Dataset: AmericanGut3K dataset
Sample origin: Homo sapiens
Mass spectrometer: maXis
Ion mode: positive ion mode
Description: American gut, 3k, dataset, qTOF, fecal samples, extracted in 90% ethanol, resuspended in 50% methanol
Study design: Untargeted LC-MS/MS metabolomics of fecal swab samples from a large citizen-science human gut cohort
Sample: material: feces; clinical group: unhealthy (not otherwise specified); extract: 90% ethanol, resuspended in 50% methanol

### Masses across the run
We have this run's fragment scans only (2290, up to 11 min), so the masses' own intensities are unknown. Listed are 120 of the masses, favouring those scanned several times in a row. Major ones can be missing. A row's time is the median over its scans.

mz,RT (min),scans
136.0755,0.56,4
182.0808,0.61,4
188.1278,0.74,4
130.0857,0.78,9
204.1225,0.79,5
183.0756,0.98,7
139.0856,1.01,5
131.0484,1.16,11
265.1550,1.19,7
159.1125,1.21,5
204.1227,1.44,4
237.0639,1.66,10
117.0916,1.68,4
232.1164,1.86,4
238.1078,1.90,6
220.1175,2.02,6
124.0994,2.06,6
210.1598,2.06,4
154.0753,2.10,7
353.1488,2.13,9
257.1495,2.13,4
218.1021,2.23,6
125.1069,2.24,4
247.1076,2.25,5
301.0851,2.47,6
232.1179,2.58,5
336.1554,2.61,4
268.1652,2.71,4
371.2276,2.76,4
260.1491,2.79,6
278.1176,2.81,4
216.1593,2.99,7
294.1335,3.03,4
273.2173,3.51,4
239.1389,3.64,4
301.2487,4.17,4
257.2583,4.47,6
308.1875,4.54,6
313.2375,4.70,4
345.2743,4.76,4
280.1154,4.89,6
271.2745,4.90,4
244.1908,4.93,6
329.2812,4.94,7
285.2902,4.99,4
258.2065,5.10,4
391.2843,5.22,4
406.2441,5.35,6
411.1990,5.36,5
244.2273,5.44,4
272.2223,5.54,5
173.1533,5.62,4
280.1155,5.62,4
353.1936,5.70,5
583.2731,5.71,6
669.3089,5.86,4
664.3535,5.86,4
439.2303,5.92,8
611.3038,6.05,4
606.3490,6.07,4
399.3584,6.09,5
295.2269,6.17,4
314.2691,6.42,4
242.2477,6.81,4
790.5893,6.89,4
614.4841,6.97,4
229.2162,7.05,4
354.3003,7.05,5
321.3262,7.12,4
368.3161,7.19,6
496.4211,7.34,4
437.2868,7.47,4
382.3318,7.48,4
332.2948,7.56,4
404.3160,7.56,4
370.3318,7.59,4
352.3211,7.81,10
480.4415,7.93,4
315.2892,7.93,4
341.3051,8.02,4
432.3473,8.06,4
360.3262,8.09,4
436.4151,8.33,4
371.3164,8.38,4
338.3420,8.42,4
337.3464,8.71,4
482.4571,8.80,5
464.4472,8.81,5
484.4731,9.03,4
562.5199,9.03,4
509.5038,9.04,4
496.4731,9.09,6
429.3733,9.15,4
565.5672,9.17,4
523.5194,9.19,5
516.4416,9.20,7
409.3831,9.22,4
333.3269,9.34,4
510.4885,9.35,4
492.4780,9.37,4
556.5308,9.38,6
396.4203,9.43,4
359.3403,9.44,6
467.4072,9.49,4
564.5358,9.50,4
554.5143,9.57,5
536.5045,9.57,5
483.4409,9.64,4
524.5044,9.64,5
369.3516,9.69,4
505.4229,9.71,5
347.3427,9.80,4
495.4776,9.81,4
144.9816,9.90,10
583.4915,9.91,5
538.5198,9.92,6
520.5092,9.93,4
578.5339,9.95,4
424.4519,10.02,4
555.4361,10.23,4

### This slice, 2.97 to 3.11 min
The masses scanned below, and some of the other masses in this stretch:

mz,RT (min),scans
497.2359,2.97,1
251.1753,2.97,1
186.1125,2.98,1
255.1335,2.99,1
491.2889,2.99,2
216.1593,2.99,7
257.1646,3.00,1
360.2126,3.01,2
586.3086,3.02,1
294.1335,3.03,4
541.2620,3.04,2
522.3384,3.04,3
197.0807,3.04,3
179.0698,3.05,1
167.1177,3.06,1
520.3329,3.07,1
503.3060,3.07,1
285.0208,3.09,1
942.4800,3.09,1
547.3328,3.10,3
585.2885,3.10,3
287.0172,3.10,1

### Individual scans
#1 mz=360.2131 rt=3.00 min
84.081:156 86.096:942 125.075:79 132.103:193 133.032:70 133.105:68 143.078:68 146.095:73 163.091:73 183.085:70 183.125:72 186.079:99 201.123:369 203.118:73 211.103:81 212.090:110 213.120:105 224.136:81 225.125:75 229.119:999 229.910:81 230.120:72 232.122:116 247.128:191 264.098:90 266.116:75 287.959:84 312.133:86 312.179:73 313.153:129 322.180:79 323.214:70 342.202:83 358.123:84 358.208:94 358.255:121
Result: Best ion formula, uncertain: C16H30N3O6+.

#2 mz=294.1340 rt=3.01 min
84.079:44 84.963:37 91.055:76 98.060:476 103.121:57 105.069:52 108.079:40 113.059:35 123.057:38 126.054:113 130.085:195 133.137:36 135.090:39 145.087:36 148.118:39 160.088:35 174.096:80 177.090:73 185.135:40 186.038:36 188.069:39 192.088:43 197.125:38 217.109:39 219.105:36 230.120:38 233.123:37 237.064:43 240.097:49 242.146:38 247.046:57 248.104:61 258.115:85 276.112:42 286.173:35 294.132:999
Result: Best ion formula, uncertain: C15H20NO5+. This scan alone may not settle the call.
Annotated peaks:
- 294.132: precursor
- 248.104: C14H16O4+•
- 188.069: C11H10NO2+
- 177.090: C11H13O2+
- 126.054: C6H8NO2+
- 113.059: C6H9O2+
- 105.069: C8H9+
- 98.060: C5H8NO+

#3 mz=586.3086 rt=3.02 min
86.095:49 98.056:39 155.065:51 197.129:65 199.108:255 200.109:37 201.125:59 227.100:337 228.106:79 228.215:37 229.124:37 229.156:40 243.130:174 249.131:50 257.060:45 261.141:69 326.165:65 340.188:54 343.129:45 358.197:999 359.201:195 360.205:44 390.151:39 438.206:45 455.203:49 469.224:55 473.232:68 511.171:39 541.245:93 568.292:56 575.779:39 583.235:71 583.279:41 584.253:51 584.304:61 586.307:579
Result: Best ion formula, uncertain: C26H44N5O10+.
Chance of each structure for C26H43N5O10 [M+H]+:
- 6% CC(C)CC(NC(=O)C(CCC(=O)O)NC(=O)C1CCCN1C(=O)C(CCC(=O)O)NC(=O)C(N)C(C)C)C(=O)O (in silico)
- 5% CCC(C)C(NC(=O)C(N)CC(=O)O)C(=O)N1CCCC1C(=O)NC(CCC(=O)O)C(=O)NC(CC(C)C)C(=O)O (in silico)
- 89% something else
Annotated peaks:
- 586.307: precursor
- 438.206: C17H32N3O10+
- 326.165: C10H24N5O7+
- 257.060: C6H13N2O9+
- 199.108: C9H15N2O3+

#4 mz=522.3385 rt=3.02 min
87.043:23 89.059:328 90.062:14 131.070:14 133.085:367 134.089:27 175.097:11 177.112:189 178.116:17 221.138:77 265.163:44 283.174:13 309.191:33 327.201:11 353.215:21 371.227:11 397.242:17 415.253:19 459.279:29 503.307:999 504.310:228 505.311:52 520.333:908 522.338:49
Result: [M+NH4]+ of C22H46O12; a weak lead is undecaethylene glycol, OCCOCCOCCOCCOCCOCCOCCOCCOCCOCCOCCO or something close to it. The selected precursor is its M+2 isotope peak.

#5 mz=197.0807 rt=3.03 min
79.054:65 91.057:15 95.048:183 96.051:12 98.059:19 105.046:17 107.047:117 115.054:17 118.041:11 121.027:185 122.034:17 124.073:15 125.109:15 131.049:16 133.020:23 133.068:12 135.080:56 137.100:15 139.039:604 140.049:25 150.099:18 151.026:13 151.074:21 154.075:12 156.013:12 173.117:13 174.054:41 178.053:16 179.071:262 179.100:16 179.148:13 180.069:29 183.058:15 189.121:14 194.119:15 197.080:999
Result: Best ion formula, uncertain: C10H13O4+. The call may need more than this one scan.
Chance of each structure for C10H12O4 [M+H]+:
- 12% 4-(3-hydroxypropoxy)benzoic acid, O=C(O)c1ccc(OCCCO)cc1
- 88% something else
Annotated peaks:
- 197.080: precursor
- 139.039: C7H7O3+ (C3H6O lost)
- 135.080: C9H11O+ (CH2O3 lost)
- 95.048: C6H7O+
- 79.054: C6H7+

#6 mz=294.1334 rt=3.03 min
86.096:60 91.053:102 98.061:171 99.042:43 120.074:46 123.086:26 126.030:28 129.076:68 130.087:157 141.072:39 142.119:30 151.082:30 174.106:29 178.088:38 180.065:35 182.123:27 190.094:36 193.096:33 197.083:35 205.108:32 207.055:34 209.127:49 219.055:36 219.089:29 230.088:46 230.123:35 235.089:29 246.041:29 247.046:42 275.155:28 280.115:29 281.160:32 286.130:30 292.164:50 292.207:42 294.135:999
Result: Losses from the precursor: C8H13NO5 to 91.053. Fragments with one fitting formula: 86.096 C5H12N+. Often a marker: 86.096 (leucine or isoleucine immonium); isomers are possible. Formula: undetermined. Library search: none.

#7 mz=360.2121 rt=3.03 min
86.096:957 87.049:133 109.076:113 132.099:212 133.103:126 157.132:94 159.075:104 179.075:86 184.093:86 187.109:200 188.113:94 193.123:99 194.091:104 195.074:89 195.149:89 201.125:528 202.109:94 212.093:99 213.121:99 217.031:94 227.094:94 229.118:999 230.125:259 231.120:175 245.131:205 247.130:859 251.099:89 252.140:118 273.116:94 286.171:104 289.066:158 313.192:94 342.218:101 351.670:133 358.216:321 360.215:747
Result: Fragments with one fitting formula: 109.076 C6H9N2+, 86.096 C5H12N+. Often a marker: 86.096 (leucine or isoleucine immonium); isomers are possible. Formula: undetermined. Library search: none.

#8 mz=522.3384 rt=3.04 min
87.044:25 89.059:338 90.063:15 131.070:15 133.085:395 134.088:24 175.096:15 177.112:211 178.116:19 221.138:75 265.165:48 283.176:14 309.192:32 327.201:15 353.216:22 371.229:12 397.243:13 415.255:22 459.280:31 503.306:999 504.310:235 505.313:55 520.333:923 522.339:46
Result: Fragments with one fitting formula: 133.085 C6H13O3+, 89.059 C4H9O2+. Often a marker: 133.085 (polyethylene glycol unit), 89.059 (polyethylene glycol unit); isomers are possible. Formula: undetermined. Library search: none.

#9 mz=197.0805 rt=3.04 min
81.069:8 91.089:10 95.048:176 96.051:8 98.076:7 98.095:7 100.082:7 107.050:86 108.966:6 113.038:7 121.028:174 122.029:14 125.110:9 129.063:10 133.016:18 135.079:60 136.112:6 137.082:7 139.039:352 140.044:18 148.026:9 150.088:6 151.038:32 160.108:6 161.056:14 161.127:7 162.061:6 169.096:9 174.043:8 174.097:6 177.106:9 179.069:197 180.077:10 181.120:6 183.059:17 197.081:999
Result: C10H13O4+; most likely C10H12O4 as [M+H]+. No structure assigned. Likely class: Benzene and substituted derivatives.
Annotated peaks:
- 197.081: precursor
- 179.069: C10H11O3+ (H2O lost)
- 151.038: C8H7O3+ (C2H6O lost)
- 139.039: C7H7O3+ (C3H6O lost)
- 121.028: C7H5O2+ (C3H8O2 lost)
- 95.048: C6H7O+

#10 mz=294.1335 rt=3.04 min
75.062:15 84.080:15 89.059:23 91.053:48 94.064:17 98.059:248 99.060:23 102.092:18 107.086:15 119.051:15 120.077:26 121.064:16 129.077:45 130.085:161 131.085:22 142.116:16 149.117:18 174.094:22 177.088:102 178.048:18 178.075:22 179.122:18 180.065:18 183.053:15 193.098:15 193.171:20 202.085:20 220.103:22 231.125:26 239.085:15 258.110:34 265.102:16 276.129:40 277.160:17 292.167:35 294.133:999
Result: Best ion formula, uncertain: C15H20NO5+.
Annotated peaks:
- 294.133: precursor
- 231.125: C14H17NO2+•
- 202.085: C12H12NO2+ (C3H8O3 lost)
- 180.065: C9H10NO3+
- 131.085: C10H11+
- 130.085: C6H12NO2+
- 121.064: C8H9O+
- 102.092: C5H12NO+
- 98.059: C5H8NO+
- 94.064: C6H8N+
- 89.059: C4H9O2+
- 84.080: C5H10N+

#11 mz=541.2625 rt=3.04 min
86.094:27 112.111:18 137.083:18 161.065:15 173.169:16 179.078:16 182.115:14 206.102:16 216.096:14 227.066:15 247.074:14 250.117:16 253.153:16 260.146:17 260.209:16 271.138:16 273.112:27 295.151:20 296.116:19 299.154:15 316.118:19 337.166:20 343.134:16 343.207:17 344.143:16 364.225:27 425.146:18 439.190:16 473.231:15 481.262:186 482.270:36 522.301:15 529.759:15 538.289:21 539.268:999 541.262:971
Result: Best ion formula, uncertain: C22H46KO12+. This scan alone may not settle the call.

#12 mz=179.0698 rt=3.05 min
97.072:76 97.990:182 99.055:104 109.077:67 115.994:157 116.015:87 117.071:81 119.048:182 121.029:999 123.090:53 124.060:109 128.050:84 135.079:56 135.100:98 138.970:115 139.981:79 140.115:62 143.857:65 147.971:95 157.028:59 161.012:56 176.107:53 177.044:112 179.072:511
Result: Losses from the precursor: C2H4O2 to 119.048. Fragments with one fitting formula: 99.055 C4H7N2O+. Formula: undetermined. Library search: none.

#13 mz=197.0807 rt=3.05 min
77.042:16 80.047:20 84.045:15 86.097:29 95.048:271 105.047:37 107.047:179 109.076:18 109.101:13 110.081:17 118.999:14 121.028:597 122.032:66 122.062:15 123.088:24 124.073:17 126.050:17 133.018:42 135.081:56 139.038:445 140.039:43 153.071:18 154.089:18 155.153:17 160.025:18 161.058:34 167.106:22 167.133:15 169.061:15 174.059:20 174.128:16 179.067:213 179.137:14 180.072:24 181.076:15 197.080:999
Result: Best ion formula, uncertain: C10H13O4+. The call may need more than this one scan.
Chance of each structure for C10H12O4 [M+H]+:
- 12% 4-(3-hydroxypropoxy)benzoic acid, O=C(O)c1ccc(OCCCO)cc1
- 88% something else
Annotated peaks:
- 197.080: precursor
- 139.038: C7H7O3+ (C3H6O lost)
- 135.081: C9H11O+ (CH2O3 lost)
- 121.028: C7H5O2+ (C3H8O2 lost)
- 95.048: C6H7O+

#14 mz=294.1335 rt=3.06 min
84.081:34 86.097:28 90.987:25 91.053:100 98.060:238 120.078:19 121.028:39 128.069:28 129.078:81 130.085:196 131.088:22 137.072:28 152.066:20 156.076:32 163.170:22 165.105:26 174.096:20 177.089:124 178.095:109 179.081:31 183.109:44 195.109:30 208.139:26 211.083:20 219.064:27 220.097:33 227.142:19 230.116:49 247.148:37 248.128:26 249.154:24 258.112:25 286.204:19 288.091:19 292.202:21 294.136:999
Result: Losses from the precursor: 2 H2O to 258.112, CH2O2 to 248.128, C8H13NO5 to 91.053. Fragments with one fitting formula: 156.076 C6H10N3O2+, 98.060 C5H8NO+, 84.081 C5H10N+. Formula: undetermined. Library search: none.

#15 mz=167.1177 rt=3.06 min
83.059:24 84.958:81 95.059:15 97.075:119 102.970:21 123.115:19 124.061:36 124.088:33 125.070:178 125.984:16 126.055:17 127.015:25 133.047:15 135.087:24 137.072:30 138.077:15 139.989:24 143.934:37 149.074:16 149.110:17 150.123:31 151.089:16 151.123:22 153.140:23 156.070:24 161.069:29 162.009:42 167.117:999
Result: C9H15N2O+; most likely C9H14N2O as [M+H]+. No structure assigned.

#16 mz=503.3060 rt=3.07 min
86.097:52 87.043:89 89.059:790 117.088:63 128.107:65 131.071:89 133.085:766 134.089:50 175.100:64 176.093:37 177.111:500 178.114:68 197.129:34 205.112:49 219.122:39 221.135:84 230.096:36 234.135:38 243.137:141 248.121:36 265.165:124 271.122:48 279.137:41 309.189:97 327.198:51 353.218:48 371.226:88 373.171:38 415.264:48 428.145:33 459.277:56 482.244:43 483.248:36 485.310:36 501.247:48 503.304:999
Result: C22H46O12, seen as [M+H]+; assigned to undecaethylene glycol, OCCOCCOCCOCCOCCOCCOCCOCCOCCOCCOCCO.
Chance of each structure for C22H46O12 [M+H]+:
- 92% undecaethylene glycol, OCCOCCOCCOCCOCCOCCOCCOCCOCCOCCOCCO
- 8% something else
Annotated peaks:
- 503.304: precursor
- 459.277: C20H43O11+ (C2H4O lost)
- 371.226: C16H35O9+
- 309.189: C14H29O7+
- 243.137: C16H19O2+
- 219.122: C10H19O5+
- 177.111: C8H17O4+
- 133.085: C6H13O3+
- 89.059: C4H9O2+

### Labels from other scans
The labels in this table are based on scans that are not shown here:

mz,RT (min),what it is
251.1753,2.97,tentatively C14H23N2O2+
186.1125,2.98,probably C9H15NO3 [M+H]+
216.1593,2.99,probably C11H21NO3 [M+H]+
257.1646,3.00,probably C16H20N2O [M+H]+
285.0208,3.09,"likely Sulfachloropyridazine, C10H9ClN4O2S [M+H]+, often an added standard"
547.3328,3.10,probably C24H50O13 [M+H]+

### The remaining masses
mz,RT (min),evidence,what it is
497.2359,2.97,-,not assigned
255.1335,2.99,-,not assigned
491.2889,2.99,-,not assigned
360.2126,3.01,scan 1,tentatively C16H30N3O6+
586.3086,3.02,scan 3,tentatively C26H44N5O10+
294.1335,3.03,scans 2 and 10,tentatively C15H20NO5+
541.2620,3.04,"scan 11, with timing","probably [M+K]+ of the molecule that gives 503.3060 (undecaethylene glycol), usually a lab contaminant"
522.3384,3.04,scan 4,perhaps an isotope peak of C22H50NO12+
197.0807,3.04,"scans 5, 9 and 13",probably C10H12O4 [M+H]+
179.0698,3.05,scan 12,not assigned
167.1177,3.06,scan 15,probably C9H14N2O [M+H]+
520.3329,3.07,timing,"probably [M+NH4]+ of the molecule that gives 503.3060 (undecaethylene glycol), usually a lab contaminant"
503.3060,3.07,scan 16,"undecaethylene glycol, C22H46O12 [M+H]+, usually a lab contaminant"
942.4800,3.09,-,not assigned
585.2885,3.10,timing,probably [M+K]+ of the molecule that gives 547.3328 (C24H50O13)
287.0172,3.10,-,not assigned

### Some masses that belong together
- At 3.07 min, 3 masses probably come from one molecule, undecaethylene glycol (C22H46O12), usually a lab contaminant: 503.3060 [M+H]+, 520.3329 [M+NH4]+ and 541.2620 [M+K]+.
- At 3.10 min, 2 masses probably come from one molecule, C24H50O13: 547.3328 [M+H]+ and 585.2885 [M+K]+.